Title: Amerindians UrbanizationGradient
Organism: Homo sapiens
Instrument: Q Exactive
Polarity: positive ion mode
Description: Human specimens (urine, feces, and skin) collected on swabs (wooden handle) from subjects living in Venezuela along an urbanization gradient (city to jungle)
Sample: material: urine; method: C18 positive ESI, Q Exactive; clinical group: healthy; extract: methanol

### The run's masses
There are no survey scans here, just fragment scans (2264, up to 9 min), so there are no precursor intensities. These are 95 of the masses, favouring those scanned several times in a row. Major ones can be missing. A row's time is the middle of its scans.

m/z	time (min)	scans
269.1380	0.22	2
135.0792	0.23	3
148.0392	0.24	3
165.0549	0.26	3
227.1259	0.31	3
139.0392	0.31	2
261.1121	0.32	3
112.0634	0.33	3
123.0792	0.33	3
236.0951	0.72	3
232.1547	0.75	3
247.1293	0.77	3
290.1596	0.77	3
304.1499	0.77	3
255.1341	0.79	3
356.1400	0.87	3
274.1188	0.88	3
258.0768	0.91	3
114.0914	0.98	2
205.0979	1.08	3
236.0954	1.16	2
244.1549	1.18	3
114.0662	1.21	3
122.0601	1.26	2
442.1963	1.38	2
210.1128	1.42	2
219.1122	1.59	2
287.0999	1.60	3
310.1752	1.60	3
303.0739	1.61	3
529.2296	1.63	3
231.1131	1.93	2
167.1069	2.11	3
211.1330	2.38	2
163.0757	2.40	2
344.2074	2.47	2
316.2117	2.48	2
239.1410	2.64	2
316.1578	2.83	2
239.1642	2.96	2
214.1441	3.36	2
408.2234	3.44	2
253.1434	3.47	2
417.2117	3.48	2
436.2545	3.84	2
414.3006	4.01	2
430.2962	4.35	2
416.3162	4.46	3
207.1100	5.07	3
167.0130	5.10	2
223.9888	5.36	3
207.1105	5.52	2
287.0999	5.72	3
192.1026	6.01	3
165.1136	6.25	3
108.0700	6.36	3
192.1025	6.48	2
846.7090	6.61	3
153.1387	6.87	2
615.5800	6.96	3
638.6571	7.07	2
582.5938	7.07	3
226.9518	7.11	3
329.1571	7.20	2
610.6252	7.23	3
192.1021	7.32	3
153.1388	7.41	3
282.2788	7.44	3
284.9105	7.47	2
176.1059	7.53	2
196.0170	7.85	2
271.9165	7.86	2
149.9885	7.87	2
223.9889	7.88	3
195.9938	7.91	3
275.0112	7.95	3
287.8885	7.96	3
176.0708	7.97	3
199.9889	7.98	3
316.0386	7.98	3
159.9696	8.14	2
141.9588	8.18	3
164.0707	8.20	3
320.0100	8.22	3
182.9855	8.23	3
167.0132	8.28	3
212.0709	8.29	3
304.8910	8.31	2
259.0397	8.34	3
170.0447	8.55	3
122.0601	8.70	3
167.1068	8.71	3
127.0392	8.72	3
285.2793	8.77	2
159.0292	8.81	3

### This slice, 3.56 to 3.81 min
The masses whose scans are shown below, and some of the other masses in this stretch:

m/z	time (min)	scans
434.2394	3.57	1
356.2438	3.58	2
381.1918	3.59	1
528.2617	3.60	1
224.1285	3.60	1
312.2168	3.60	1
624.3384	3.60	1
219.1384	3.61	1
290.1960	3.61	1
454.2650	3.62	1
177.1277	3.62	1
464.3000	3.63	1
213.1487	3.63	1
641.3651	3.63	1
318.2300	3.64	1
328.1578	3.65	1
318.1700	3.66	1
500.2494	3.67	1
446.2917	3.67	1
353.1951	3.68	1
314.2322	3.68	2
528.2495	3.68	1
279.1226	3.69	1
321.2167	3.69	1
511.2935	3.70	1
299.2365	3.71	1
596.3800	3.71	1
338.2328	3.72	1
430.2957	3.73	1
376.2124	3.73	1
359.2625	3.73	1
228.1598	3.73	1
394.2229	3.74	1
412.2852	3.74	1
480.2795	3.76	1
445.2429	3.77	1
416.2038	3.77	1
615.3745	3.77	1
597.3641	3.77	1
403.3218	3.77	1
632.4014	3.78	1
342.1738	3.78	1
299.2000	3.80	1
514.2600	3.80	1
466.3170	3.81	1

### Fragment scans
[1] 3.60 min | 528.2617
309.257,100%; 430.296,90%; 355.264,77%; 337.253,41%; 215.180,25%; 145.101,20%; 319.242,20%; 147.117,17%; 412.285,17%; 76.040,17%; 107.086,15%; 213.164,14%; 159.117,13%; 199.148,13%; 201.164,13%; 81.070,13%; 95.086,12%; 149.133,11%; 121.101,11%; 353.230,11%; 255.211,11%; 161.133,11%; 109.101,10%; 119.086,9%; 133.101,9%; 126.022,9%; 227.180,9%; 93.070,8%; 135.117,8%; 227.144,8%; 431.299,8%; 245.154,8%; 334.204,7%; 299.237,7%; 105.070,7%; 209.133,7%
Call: Ion C26H42NO8S+, likely [M+H]+ of C26H41NO8S; structure open. Likely class: Steroids and steroid derivatives.
Structure candidates for C26H41NO8S [M+H]+, most likely first: CC(CCC(=O)NCC(=O)O)C1CCC2C3CCC4CC(OS(=O)(=O)O)CCC4(C)C3CC(=O)C12C (in silico), p=12%; none of these, p=88%
Fragment ions: 430.296: C26H40NO4+ (H2O4S lost); 412.285: C23H40O6+•; 355.264: C24H35O2+; 353.230: C24H33S+; 337.253: C24H33O+; 319.242: C24H31+; 309.257: C23H33+; 299.237: C21H31O+; 255.211: C19H27+; 245.154: C16H21O2+; 227.180: C17H23+; 227.144: C16H19O+; 215.180: C16H23+; 213.164: C16H21+; 209.133: C16H17+; 201.164: C15H21+; 199.148: C15H19+; 161.133: C12H17+; 159.117: C12H15+; 149.133: C11H17+; 147.117: C11H15+; 145.101: C11H13+; 135.117: C10H15+; 133.101: C10H13+; 126.022: C2H8NO3S+; 121.101: C9H13+; 119.086: C9H11+; 109.101: C8H13+; 107.086: C8H11+; 105.070: C8H9+; 95.086: C7H11+; 93.070: C7H9+; 81.070: C6H9+; 76.040: C2H6NO2+

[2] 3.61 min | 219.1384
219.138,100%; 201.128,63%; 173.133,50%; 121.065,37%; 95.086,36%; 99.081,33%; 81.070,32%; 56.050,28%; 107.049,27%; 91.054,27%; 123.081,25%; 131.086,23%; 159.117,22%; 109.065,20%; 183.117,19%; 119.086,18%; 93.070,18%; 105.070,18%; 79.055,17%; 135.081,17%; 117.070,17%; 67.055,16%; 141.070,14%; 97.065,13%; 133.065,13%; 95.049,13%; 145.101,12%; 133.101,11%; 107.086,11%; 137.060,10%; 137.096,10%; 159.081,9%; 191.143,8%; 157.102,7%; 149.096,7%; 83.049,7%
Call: The ion is C14H19O2+.
Fragment ions: 219.138: C14H19O2+ (precursor); 201.128: C14H17O+ (H2O lost); 191.143: C13H19O+ (CO lost); 183.117: C14H15+ (2 H2O lost); 173.133: C13H17+ (CH2O2 lost); 159.117: C12H15+ (C2H4O2 lost); 159.081: C11H11O+ (C3H8O lost); 157.102: C12H13+ (C2H6O2 lost); 149.096: C10H13O+ (C4H6O lost); 145.101: C11H13+ (C3H6O2 lost); 141.070: C11H9+; 137.096: C9H13O+ (C5H6O lost); 137.060: C8H9O2+ (C6H10 lost); 135.081: C9H11O+ (C5H8O lost); 133.101: C10H13+ (C4H6O2 lost); 133.065: C9H9O+ (C5H10O lost); 131.086: C10H11+ (C4H8O2 lost); 123.081: C8H11O+ (C6H8O lost); 121.065: C8H9O+ (C6H10O lost); 119.086: C9H11+; 117.070: C9H9+; 109.065: C7H9O+; 107.086: C8H11+; 107.049: C7H7O+; 105.070: C8H9+; 99.081: C6H11O+; 97.065: C6H9O+; 95.086: C7H11+; 95.049: C6H7O+; 93.070: C7H9+; 91.054: C7H7+; 83.049: C5H7O+; 81.070: C6H9+; 79.055: C6H7+; 67.055: C5H7+

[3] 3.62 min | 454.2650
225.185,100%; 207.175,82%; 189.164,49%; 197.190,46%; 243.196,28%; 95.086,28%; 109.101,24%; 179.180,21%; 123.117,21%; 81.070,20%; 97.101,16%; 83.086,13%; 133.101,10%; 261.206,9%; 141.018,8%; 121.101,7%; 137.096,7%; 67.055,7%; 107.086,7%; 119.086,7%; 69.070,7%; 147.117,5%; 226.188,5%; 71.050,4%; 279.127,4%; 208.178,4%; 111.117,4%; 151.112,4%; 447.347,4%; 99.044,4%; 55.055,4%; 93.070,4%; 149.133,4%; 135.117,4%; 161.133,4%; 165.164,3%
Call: Ion C20H40NO10+, likely [M+NH4]+ of C20H36O10; structure open. Likely class: Fatty Acyls.
Fragment ions: 261.206: C14H29O4+; 243.196: C14H27O3+; 225.185: C14H25O2+; 207.175: C14H23O+; 197.190: C13H25O+; 189.164: C14H21+; 179.180: C13H23+; 151.112: C10H15O+; 147.117: C11H15+; 141.018: C6H5O4+; 137.096: C9H13O+; 133.101: C10H13+; 123.117: C9H15+; 121.101: C9H13+; 119.086: C9H11+; 111.117: C8H15+; 109.101: C8H13+; 107.086: C8H11+; 97.101: C7H13+; 95.086: C7H11+; 83.086: C6H11+; 81.070: C6H9+; 71.050: C4H7O+; 69.070: C5H9+; 67.055: C5H7+

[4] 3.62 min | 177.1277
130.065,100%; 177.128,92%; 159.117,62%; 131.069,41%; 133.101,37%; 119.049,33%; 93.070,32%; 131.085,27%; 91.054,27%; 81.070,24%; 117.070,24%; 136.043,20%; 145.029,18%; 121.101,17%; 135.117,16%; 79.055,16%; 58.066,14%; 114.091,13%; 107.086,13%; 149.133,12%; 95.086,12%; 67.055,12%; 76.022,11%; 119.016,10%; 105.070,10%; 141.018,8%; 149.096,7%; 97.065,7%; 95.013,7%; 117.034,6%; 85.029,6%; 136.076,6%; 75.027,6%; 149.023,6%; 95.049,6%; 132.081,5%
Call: The ion is C12H17O+. May be an in-source fragment.
Fragment ions: 177.128: C12H17O+ (precursor); 159.117: C12H15+ (H2O lost); 149.133: C11H17+ (CO lost); 149.096: C10H13O+ (C2H4 lost); 135.117: C10H15+ (C2H2O lost); 133.101: C10H13+ (C2H4O lost); 131.085: C10H11+ (C2H6O lost); 121.101: C9H13+ (C3H4O lost); 119.049: C8H7O+ (C4H10 lost); 117.070: C9H9+ (C3H8O lost); 107.086: C8H11+ (C4H6O lost); 105.070: C8H9+ (C4H8O lost); 97.065: C6H9O+ (C6H8 lost); 95.086: C7H11+ (C5H6O lost); 95.049: C6H7O+ (C6H10 lost); 93.070: C7H9+ (C5H8O lost); 91.054: C7H7+ (C5H10O lost); 81.070: C6H9+ (C6H8O lost); 79.055: C6H7+ (C6H10O lost); 67.055: C5H7+

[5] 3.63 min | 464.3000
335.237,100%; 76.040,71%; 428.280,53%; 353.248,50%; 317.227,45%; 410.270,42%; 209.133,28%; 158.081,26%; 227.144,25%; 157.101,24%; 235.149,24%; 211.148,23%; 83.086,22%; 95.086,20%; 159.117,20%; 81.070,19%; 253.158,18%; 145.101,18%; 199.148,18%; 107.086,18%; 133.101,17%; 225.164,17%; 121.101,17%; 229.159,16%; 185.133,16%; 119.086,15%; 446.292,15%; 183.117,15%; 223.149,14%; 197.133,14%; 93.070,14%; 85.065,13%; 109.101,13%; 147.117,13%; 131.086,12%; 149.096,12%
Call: [M+H]+ of C26H41NO6; a weak lead is 7-oxo-glycodeoxycholate, CC(CCC(=O)NCC(=O)O)C1CCC2C3C(=O)CC4CC(O)CCC4(C)C3CC(O)C12C or something close to it.
Structure candidates for C26H41NO6 [M+H]+, most likely first: 7-oxo-glycodeoxycholate, CC(CCC(=O)NCC(=O)O)C1CCC2C3C(=O)CC4CC(O)CCC4(C)C3CC(O)C12C, p=16%; none of these, p=84%
Fragment ions: 446.292: C26H40NO5+ (H2O lost); 428.280: C26H38NO4+ (2 H2O lost); 410.270: C26H36NO3+ (3 H2O lost); 353.248: C24H33O2+; 335.237: C24H31O+; 317.227: C24H29+; 253.158: C18H21O+; 235.149: C18H19+; 229.159: C16H21O+; 227.144: C16H19O+; 225.164: C17H21+; 223.149: C17H19+; 211.148: C16H19+; 209.133: C16H17+; 199.148: C15H19+; 197.133: C15H17+; 185.133: C14H17+; 183.117: C14H15+; 159.117: C12H15+; 158.081: C7H12NO3+; 157.101: C12H13+; 149.096: C10H13O+; 147.117: C11H15+; 145.101: C11H13+; 133.101: C10H13+; 131.086: C10H11+; 121.101: C9H13+; 119.086: C9H11+; 109.101: C8H13+; 107.086: C8H11+; 95.086: C7H11+; 93.070: C7H9+; 85.065: C5H9O+; 83.086: C6H11+; 81.070: C6H9+; 76.040: C2H6NO2+

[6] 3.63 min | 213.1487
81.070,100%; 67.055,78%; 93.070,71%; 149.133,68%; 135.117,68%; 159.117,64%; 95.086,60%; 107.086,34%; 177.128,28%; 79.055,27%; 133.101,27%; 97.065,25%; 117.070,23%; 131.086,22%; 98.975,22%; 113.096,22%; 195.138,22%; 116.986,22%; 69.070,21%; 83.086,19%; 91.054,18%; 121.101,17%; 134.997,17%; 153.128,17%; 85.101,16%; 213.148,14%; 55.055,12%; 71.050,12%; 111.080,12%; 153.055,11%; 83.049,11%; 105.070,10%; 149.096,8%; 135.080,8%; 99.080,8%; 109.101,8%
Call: The ion is C12H21O3+.
Fragment ions: 213.148: C12H21O3+ (precursor); 195.138: C12H19O2+ (H2O lost); 177.128: C12H17O+ (2 H2O lost); 159.117: C12H15+ (3 H2O lost); 153.128: C10H17O+ (C2H4O2 lost); 149.133: C11H17+ (CH2O2 + H2O lost); 149.096: C10H13O+; 135.117: C10H15+ (C2H6O3 lost); 135.080: C9H11O+; 133.101: C10H13+; 131.086: C10H11+; 121.101: C9H13+ (C3H8O3 lost); 117.070: C9H9+; 113.096: C7H13O+; 111.080: C7H11O+; 109.101: C8H13+; 107.086: C8H11+; 105.070: C8H9+; 99.080: C6H11O+; 97.065: C6H9O+; 95.086: C7H11+; 93.070: C7H9+; 91.054: C7H7+; 85.101: C6H13+; 83.086: C6H11+; 83.049: C5H7O+; 81.070: C6H9+; 79.055: C6H7+; 71.050: C4H7O+; 69.070: C5H9+; 67.055: C5H7+; 55.055: C4H7+

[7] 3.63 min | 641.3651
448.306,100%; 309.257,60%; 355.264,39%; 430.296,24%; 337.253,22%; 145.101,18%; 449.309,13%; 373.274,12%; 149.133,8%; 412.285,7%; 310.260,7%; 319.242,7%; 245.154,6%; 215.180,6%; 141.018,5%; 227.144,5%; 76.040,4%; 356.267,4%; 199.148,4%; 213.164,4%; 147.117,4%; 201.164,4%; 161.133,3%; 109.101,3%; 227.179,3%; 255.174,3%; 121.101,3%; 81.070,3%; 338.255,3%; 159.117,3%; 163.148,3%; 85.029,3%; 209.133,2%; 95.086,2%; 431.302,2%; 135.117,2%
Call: Ion C32H53N2O11+, likely [M+NH4]+ of C32H49NO11; structure open.
Structure candidates for C32H49NO11 [M+NH4]+, most likely first: CC(CCC(=O)NCC(=O)O)C1CCC2C3CCC4CC(OC(=O)C(O)C(O)C(O)C(O)C=O)CCC4(C)C3CC(=O)C12C (in silico), p=8%; CC(CCC(=O)NCC(=O)O)C1CCC2C3CCC4CC(OC5OC(C(=O)O)C(O)C(O)C5O)CCC4(C)C3CC(=O)C12C (in silico), p=6%; none of these, p=86%
Fragment ions: 448.306: C26H42NO5+; 430.296: C26H40NO4+; 412.285: C26H38NO3+; 373.274: C24H37O3+; 355.264: C24H35O2+; 337.253: C24H33O+; 319.242: C24H31+; 309.257: C23H33+; 245.154: C16H21O2+; 227.144: C16H19O+; 215.180: C16H23+; 199.148: C15H19+; 149.133: C11H17+; 145.101: C11H13+; 141.018: C6H5O4+; 76.040: C2H6NO2+

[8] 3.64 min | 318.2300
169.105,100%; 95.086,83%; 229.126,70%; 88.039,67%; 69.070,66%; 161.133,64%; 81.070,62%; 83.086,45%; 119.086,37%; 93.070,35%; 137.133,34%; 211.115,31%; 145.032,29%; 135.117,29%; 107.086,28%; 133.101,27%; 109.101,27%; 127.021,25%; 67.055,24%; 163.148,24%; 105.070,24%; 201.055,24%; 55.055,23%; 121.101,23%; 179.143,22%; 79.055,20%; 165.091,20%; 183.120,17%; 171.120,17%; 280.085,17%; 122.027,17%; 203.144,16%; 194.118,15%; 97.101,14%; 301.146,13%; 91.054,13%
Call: Small ions: 137.133 C10H17+, 109.101 C8H13+, 107.086 C8H11+, 105.070 C8H9+, 97.101 C7H13+, 95.086 C7H11+, 93.070 C7H9+, 91.054 C7H7+, 88.039 C3H6NO2+, 83.086 C6H11+, 81.070 C6H9+, 79.055 C6H7+, 69.070 C5H9+, 67.055 C5H7+, 55.055 C4H7+. No formula scored well. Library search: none.

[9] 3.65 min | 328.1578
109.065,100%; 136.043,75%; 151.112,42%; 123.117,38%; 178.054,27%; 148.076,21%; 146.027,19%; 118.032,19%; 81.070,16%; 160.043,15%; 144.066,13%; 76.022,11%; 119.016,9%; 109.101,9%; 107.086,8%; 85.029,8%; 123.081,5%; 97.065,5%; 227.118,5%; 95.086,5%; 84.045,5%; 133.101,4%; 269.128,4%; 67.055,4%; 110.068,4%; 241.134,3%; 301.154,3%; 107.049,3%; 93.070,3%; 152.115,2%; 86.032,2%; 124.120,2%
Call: Candidate ion formulas, none certain: C16H26NO4S+ 0.62. If right, neutral C16H25NO4S, [M+H]+. If C16H26NO4S+: assigned ions: 178.054 C6H12NO3S+, 160.043 C6H10NO2S+, 151.112 C10H15O+, 148.076 C9H10NO+, 146.027 C5H8NO2S+, 144.066 C6H10NO3+, 136.043 C4H10NO2S+, 133.101 C10H13+, 123.117 C9H15+, 123.081 C8H11O+, 119.016 C4H7O2S+, 118.032 C4H8NOS+, 109.101 C8H13+, 109.065 C7H9O+, 107.086 C8H11+, 97.065 C6H9O+, 95.086 C7H11+, 85.029 C4H5O2+, 84.045 C4H6NO+, 81.070 C6H9+, 76.022 C2H6NS+, 67.055 C5H7+. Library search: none.

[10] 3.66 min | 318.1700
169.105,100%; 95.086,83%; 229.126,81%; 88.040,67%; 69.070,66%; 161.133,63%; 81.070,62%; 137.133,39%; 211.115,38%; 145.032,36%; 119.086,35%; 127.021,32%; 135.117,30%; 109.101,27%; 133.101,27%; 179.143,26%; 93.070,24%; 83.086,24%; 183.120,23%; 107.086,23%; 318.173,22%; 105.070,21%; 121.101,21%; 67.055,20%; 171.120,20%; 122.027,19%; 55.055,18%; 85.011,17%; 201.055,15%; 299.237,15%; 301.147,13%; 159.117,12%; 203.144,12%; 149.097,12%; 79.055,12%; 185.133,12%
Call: Small ions: 161.133 C12H17+, 159.117 C12H15+, 137.133 C10H17+, 135.117 C10H15+, 133.101 C10H13+, 121.101 C9H13+, 119.086 C9H11+, 109.101 C8H13+, 107.086 C8H11+, 105.070 C8H9+, 95.086 C7H11+, 93.070 C7H9+, 88.040 C3H6NO2+, 83.086 C6H11+, 81.070 C6H9+, 79.055 C6H7+, 69.070 C5H9+, 67.055 C5H7+, 55.055 C4H7+. No formula scored well. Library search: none.

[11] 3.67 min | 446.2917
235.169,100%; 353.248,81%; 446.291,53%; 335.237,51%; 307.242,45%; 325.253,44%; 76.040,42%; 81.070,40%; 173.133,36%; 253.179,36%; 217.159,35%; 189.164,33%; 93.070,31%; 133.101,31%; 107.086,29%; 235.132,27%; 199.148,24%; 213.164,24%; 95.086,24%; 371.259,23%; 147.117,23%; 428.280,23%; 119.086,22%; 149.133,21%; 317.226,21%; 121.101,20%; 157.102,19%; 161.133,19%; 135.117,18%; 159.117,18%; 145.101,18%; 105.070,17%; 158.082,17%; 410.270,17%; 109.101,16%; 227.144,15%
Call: Comes out with scan 5, and together they fit one molecule, C26H41NO6, as [M+H]+ there and [M+H-H2O]+ here. The ion is then C26H40NO5+.
Fragment ions: 446.291: C26H40NO5+ (precursor); 428.280: C26H38NO4+ (H2O lost); 410.270: C26H36NO3+ (2 H2O lost); 371.259: C24H35O3+ (C2H5NO2 lost); 353.248: C24H33O2+ (C2H7NO3 lost); 335.237: C24H31O+; 325.253: C23H33O+; 317.226: C24H29+; 307.242: C23H31+; 253.179: C15H25O3+; 235.169: C15H23O2+; 235.132: C14H19O3+; 227.144: C16H19O+; 217.159: C15H21O+; 213.164: C16H21+; 199.148: C15H19+; 189.164: C14H21+; 173.133: C13H17+; 161.133: C12H17+; 159.117: C12H15+; 158.082: C7H12NO3+; 157.102: C12H13+; 149.133: C11H17+; 147.117: C11H15+; 145.101: C11H13+; 135.117: C10H15+; 133.101: C10H13+; 121.101: C9H13+; 119.086: C9H11+; 109.101: C8H13+; 107.086: C8H11+; 105.070: C8H9+; 95.086: C7H11+; 93.070: C7H9+; 81.070: C6H9+; 76.040: C2H6NO2+

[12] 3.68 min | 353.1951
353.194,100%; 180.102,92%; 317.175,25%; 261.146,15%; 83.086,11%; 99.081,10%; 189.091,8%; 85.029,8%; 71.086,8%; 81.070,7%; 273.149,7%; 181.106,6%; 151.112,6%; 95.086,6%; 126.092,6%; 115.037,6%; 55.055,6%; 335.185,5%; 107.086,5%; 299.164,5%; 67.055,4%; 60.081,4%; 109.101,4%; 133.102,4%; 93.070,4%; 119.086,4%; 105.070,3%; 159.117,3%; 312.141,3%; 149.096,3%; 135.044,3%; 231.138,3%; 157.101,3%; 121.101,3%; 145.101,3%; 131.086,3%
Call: The ion is C19H29O6+. A better scan would help confirm this.

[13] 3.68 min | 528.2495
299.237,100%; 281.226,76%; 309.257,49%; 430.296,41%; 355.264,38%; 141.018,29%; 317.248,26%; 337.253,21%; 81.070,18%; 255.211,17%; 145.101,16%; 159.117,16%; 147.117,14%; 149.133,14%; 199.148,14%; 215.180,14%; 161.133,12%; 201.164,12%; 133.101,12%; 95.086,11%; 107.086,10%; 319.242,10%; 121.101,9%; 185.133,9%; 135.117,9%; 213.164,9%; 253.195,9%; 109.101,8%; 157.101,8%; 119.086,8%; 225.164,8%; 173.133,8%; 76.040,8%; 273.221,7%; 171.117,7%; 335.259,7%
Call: Small ions: 173.133 C13H17+, 171.117 C13H15+, 161.133 C12H17+, 159.117 C12H15+, 157.101 C12H13+, 149.133 C11H17+, 147.117 C11H15+, 145.101 C11H13+, 135.117 C10H15+, 133.101 C10H13+, 121.101 C9H13+, 119.086 C9H11+, 109.101 C8H13+, 107.086 C8H11+, 95.086 C7H11+, 81.070 C6H9+, 76.040 C2H6NO2+. No formula scored well. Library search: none.

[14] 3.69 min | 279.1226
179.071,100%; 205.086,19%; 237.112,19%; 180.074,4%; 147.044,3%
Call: Losses from the precursor: C2H2O to 237.112. Candidate ion formulas, none certain: C15H19O5+ 0.88. If right, neutral C15H18O5, [M+H]+. If C15H19O5+: assigned product ions: 237.112 C13H17O4+, 205.086 C12H13O3+, 179.071 C10H11O3+. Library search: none.

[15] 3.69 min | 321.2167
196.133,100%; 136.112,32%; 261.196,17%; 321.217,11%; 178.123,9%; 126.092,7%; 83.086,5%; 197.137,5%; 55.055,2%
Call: The ion is C21H30NaO+. Another ion of the same compound would help confirm this. Much of the strong signal is not assigned to this ion.

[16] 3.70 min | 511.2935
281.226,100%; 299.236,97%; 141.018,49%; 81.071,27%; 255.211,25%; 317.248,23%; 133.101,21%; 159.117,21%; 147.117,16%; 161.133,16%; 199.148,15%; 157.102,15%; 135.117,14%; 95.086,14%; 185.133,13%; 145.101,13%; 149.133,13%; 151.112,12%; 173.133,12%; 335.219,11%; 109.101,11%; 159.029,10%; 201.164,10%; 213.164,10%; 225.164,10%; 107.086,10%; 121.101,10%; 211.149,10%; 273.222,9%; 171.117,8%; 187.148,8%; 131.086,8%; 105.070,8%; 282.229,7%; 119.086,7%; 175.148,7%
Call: Ion C27H43O9+, likely [M+H]+ of C27H42O9; structure open.
Fragment ions: 317.248: C21H33O2+; 299.236: C21H31O+; 281.226: C21H29+; 273.222: C19H29O+; 255.211: C19H27+; 225.164: C17H21+; 213.164: C16H21+; 211.149: C16H19+; 201.164: C15H21+; 199.148: C15H19+; 187.148: C14H19+; 185.133: C14H17+; 175.148: C13H19+; 173.133: C13H17+; 171.117: C13H15+; 161.133: C12H17+; 159.117: C12H15+; 159.029: C6H7O5+; 157.102: C12H13+; 151.112: C10H15O+; 149.133: C11H17+; 147.117: C11H15+; 145.101: C11H13+; 141.018: C6H5O4+; 135.117: C10H15+; 133.101: C10H13+; 131.086: C10H11+; 121.101: C9H13+; 119.086: C9H11+; 109.101: C8H13+; 107.086: C8H11+; 105.070: C8H9+; 95.086: C7H11+

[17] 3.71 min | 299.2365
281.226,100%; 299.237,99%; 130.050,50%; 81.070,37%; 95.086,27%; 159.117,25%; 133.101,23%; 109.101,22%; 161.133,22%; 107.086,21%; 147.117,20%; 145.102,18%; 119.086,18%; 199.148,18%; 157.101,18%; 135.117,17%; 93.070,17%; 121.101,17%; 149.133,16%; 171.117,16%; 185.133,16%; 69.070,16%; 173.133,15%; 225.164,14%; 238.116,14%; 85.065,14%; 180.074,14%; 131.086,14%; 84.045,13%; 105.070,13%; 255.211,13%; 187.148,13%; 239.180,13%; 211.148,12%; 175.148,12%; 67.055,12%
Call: Losses from the precursor: H2O to 281.226. Small ions: 173.133 C13H17+, 171.117 C13H15+, 161.133 C12H17+, 159.117 C12H15+, 157.101 C12H13+, 149.133 C11H17+, 147.117 C11H15+, 145.102 C11H13+, 135.117 C10H15+, 133.101 C10H13+, 131.086 C10H11+, 121.101 C9H13+, 119.086 C9H11+, 109.101 C8H13+, 107.086 C8H11+, 105.070 C8H9+, 95.086 C7H11+, 93.070 C7H9+, 84.045 C4H6NO+, 81.070 C6H9+, 69.070 C5H9+, 67.055 C5H7+. No formula scored well. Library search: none.

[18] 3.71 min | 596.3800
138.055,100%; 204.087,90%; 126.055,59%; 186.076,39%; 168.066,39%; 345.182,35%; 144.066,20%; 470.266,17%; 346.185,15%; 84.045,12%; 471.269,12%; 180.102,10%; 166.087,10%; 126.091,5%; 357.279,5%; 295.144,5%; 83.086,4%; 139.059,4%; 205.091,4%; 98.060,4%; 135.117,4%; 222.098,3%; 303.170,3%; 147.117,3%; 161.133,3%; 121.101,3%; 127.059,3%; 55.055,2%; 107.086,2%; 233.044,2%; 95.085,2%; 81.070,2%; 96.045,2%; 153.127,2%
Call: [M+H]+ of C32H53NO9; a weak lead is CC(=O)NC1C(OC2CC3C4CCC(C(C)CCC(=O)O)C4(C)CCC3C3(C)CCC(O)CC23)OC(CO)C(O)C1O or something close to it. Likely class: Steroids and steroid derivatives.
Structure candidates for C32H53NO9 [M+H]+, most likely first: CC(=O)NC1C(OC2CC3C4CCC(C(C)CCC(=O)O)C4(C)CCC3C3(C)CCC(O)CC23)OC(CO)C(O)C1O, p=11%; CC(=O)NC1C(OC2CCC3(C)C(C2)CC(O)C2C3CCC3(C)C(C(C)CCC(=O)O)CCC23)OC(CO)C(O)C1O, p=8%; CC(=O)NC1C(OC2CC3CC(O)CCC3(C)C3CCC4(C)C(C(C)CCC(=O)O)CCC4C23)OC(CO)C(O)C1O, p=5%; CC(=O)NC1C(OC2CCC3(C)C(CCC4C3CC(O)C3(C)C(C(C)CCC(=O)O)CCC43)C2)OC(CO)C(O)C1O, p=5%; CC(=O)NC1C(OC2CCC3(C)C(C2)C(O)CC2C4CCC(C(C)CCC(=O)O)C4(C)CCC23)OC(CO)C(O)C1O, p=4%; none of these, p=67%
Fragment ions: 357.279: C24H37O2+; 204.087: C8H14NO5+; 186.076: C8H12NO4+; 180.102: C10H14NO2+; 168.066: C8H10NO3+; 166.087: C9H12NO2+; 144.066: C6H10NO3+; 138.055: C7H8NO2+; 126.091: C7H12NO+; 126.055: C6H8NO2+; 98.060: C5H8NO+; 84.045: C4H6NO+; 83.086: C6H11+

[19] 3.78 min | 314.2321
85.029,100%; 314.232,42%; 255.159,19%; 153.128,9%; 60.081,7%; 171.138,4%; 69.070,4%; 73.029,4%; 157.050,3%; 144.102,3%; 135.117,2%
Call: Lipid CAR 10:1 (C17H32NO4, [M]+), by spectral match.
Fragment ions: 314.232: C17H32NO4+ (precursor); 255.159: C14H23O4+ (C3H9N lost); 153.128: C10H17O+; 135.117: C10H15+; 85.029: C4H5O2+; 60.081: C3H10N+

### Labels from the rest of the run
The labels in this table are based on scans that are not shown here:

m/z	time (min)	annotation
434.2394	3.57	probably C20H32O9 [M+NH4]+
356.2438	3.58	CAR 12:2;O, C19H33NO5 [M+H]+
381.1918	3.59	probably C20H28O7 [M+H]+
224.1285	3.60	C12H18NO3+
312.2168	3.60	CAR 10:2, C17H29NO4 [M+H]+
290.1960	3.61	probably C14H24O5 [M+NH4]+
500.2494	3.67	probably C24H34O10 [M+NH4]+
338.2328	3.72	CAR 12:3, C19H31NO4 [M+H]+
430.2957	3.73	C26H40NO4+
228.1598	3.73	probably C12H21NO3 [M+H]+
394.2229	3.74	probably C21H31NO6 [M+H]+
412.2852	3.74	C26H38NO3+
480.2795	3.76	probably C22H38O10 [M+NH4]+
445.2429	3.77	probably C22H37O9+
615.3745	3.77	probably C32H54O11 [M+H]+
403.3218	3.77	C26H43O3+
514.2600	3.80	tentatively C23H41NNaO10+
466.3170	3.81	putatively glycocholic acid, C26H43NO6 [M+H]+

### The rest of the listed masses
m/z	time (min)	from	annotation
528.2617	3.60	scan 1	probably C26H41NO8S [M+H]+
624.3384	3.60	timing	probably [M+H]+ of the molecule that gives 641.3651 (C32H49NO11)
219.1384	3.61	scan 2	C14H19O2+
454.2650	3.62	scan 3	probably C20H36O10 [M+NH4]+
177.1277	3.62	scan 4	C12H17O+
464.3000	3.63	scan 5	tentatively 7-oxo-glycodeoxycholate or an isomer, C26H41NO6 [M+H]+
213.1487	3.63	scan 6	C12H21O3+
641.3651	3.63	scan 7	probably C32H49NO11 [M+NH4]+
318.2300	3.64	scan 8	unknown
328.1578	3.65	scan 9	unknown
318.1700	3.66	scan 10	unknown
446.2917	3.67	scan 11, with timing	probably [M+H-H2O]+ of the molecule that gives 464.3000 (tentatively 7-oxo-glycodeoxycholate or an isomer)
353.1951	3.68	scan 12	probably C19H29O6+
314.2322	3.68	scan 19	putatively CAR 10:1, C17H32NO4 [M]+
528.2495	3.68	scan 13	unknown
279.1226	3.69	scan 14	unknown
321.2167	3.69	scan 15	probably C21H30NaO+ (the spectrum may be mixed)
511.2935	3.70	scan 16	probably C27H42O9 [M+H]+
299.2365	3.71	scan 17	unknown
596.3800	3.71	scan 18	tentatively CC(=O)NC1C(OC2CC3C4CCC(C(C)CCC(=O)O)C4(C)CCC3C3(C)CCC(O)CC23)OC(CO)C(O)C1O or an isomer, C32H53NO9 [M+H]+
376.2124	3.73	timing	probably [M+H-H2O]+ of the molecule that gives 394.2229 (C21H31NO6)
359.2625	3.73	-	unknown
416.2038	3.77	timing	probably [M+Na]+ of the molecule that gives 394.2229 (C21H31NO6)
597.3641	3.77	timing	probably [M+H-H2O]+ of the molecule that gives 615.3745 (C32H54O11)
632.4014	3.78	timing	probably [M+NH4]+ of the molecule that gives 615.3745 (C32H54O11)
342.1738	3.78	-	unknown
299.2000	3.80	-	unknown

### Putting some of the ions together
- At 3.63 min, 2 masses probably come from one molecule, tentatively 7-oxo-glycodeoxycholate or an isomer (C26H41NO6): 464.3000 [M+H]+ and 446.2917 [M+H-H2O]+.
- At 3.63 min, 2 masses probably come from one molecule, C32H49NO11: 641.3651 [M+NH4]+ and 624.3384 [M+H]+.
- At 3.74 min, 3 masses probably come from one molecule, C21H31NO6: 394.2229 [M+H]+, 416.2038 [M+Na]+ and 376.2124 [M+H-H2O]+.
- At 3.77 min, 3 masses probably come from one molecule, C32H54O11: 615.3745 [M+H]+, 632.4014 [M+NH4]+ and 597.3641 [M+H-H2O]+.